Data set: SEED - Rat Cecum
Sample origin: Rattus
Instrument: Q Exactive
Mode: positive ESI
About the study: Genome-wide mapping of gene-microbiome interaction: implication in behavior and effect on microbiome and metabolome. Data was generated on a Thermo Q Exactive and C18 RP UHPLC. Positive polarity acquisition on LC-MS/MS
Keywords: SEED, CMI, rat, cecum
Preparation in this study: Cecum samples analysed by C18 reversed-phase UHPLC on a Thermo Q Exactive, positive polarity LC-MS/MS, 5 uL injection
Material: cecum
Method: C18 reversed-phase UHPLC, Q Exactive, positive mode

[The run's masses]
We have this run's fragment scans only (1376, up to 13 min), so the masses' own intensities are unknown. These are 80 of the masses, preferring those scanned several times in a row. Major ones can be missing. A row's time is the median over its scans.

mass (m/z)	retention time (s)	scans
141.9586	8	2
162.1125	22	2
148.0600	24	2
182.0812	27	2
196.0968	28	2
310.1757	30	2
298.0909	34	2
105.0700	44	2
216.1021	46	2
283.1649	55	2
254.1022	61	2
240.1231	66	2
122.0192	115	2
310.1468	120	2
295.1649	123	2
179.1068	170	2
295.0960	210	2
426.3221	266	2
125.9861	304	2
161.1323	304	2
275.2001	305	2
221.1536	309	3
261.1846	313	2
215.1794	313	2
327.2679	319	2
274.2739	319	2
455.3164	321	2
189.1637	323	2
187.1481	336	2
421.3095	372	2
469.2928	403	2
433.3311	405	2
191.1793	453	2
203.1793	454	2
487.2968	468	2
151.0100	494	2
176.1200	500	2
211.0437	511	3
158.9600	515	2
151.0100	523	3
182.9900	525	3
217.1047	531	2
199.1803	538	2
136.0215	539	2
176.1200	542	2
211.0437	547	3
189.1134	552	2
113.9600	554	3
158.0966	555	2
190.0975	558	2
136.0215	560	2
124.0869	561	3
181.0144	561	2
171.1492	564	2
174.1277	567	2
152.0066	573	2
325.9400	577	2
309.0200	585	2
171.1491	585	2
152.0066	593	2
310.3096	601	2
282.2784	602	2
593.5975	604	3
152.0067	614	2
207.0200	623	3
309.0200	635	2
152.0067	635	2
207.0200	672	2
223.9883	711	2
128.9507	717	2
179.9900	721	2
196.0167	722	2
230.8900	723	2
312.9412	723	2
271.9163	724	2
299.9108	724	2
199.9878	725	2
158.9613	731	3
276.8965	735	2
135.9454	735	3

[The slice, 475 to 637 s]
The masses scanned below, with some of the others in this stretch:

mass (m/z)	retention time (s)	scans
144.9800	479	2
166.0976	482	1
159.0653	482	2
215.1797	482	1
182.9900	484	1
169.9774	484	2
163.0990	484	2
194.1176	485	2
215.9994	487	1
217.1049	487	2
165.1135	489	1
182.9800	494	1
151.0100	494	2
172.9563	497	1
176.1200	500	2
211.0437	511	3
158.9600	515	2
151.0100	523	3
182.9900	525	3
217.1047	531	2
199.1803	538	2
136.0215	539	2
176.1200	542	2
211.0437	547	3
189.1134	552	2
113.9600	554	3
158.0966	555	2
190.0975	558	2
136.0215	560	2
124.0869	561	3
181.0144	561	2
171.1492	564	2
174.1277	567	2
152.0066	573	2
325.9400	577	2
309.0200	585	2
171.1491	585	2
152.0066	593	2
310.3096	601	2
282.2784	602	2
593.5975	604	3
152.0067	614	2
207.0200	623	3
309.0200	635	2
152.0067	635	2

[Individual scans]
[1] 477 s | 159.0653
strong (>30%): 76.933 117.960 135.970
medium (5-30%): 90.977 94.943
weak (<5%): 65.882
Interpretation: Likely inorganic or metal-containing ion.

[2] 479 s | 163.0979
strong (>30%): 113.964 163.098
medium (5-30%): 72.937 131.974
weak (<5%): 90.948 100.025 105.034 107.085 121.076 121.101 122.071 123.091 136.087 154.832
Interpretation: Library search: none. No formula scored well. Fragments with one fitting formula: 136.087 C7H10N3+, 122.071 C6H8N3+, 121.101 C9H13+, 121.076 C7H9N2+.

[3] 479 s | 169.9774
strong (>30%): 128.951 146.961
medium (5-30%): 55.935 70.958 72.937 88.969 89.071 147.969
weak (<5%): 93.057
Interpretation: Likely inorganic or metal-containing ion.

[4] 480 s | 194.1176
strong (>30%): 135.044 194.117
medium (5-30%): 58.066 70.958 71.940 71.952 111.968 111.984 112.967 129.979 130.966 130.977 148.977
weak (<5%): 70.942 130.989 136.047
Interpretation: Likely formula C11H16NO2 ([M]+, ion C11H16NO2+).

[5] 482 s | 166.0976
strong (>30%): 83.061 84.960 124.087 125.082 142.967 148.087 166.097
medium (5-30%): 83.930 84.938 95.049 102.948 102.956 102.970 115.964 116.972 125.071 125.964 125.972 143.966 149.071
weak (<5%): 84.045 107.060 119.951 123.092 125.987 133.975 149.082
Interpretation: Likely formula C8H11N3O ([M+H]+, ion C8H12N3O+).

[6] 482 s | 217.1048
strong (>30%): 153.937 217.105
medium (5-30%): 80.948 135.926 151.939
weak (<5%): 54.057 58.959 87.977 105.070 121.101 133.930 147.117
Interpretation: Likely inorganic or metal-containing ion.

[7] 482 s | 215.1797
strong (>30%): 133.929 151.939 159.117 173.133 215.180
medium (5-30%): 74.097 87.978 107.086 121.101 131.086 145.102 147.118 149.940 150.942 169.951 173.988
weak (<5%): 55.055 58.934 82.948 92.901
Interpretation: Ion formula C16H23+; adduct and structure open. This scan alone may not settle the call.

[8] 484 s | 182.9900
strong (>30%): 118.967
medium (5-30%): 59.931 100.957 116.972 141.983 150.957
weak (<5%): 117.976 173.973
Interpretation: Likely inorganic or metal-containing ion.

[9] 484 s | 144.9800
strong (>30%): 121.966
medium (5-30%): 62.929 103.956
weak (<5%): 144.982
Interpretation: Likely inorganic or metal-containing ion. This scan alone may not settle the call.

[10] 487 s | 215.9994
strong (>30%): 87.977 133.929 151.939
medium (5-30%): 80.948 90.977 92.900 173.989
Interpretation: Likely inorganic or metal-containing ion.

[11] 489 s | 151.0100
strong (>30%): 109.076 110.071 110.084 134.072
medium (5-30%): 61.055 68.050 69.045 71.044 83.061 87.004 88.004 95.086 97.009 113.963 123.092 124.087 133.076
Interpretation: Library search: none. No formula scored well. Neutral losses: HPO3 to 71.044.

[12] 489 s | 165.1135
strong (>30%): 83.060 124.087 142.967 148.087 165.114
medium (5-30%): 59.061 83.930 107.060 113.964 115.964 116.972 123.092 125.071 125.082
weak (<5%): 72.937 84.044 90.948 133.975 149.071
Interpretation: Best ion formula, uncertain: C8H13N4+.
Peak formulas, by exact mass: 59.061 = C2H7N2+ | 83.060 = C4H7N2+ | 107.060 = C6H7N2+ | 123.092 = C7H11N2+ | 124.087 = C6H10N3+ | 125.082 = C5H9N4+ | 148.087 = C8H10N3+ | 165.114 = C8H13N4+ precursor

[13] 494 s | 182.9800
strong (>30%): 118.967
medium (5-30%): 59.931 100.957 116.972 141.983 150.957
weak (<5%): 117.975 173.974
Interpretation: Likely inorganic or metal-containing ion.

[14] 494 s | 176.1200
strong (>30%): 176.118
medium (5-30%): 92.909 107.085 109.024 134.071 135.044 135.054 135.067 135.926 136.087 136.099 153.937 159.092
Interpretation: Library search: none. No formula scored well. Fragments with one fitting formula: 159.092 C10H11N2+, 107.085 C8H11+.

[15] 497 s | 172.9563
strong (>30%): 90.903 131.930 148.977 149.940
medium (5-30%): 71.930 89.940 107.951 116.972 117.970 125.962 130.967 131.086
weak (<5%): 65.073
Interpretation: Likely inorganic or metal-containing ion.

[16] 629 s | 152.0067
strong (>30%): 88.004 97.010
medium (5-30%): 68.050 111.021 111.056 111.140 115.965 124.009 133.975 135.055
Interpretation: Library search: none. No formula scored well.

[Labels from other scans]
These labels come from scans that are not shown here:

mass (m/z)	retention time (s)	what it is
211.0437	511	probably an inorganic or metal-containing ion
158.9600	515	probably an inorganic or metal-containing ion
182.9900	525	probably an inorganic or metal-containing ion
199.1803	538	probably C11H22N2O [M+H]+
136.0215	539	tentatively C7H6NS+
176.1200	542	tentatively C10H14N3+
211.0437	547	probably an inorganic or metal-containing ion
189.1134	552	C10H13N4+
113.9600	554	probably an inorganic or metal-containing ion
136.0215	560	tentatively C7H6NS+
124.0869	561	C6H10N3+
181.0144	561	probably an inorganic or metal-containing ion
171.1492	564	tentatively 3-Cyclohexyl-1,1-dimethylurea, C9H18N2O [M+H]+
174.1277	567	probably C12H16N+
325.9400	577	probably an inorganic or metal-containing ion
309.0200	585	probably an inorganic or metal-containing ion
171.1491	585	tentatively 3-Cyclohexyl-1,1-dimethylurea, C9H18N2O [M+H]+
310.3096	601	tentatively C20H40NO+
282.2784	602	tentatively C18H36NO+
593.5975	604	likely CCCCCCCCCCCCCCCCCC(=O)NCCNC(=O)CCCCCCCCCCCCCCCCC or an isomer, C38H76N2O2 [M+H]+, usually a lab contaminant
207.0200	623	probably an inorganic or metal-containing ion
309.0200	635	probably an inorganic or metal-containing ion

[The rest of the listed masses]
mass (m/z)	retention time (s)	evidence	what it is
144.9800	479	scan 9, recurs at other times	probably an inorganic or metal-containing ion (perhaps background, or a peak's tail)
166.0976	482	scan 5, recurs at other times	probably C8H11N3O [M+H]+ (perhaps background, or a peak's tail)
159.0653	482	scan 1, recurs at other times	probably an inorganic or metal-containing ion (perhaps background, or a peak's tail)
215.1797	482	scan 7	probably C16H23+
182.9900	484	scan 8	probably an inorganic or metal-containing ion
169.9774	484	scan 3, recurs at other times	probably an inorganic or metal-containing ion (perhaps background, or a peak's tail)
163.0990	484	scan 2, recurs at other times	unknown (perhaps background, or a peak's tail)
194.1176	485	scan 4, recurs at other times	probably C11H16NO2 [M]+ (perhaps background, or a peak's tail)
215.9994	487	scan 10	probably an inorganic or metal-containing ion
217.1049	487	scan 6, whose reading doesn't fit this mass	unknown
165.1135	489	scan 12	tentatively C8H13N4+
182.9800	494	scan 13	probably an inorganic or metal-containing ion
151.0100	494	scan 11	unknown
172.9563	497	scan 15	probably an inorganic or metal-containing ion
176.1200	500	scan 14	unknown
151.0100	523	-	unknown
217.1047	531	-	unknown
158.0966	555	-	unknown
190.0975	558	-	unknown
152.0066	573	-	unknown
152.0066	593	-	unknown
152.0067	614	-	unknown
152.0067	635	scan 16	unknown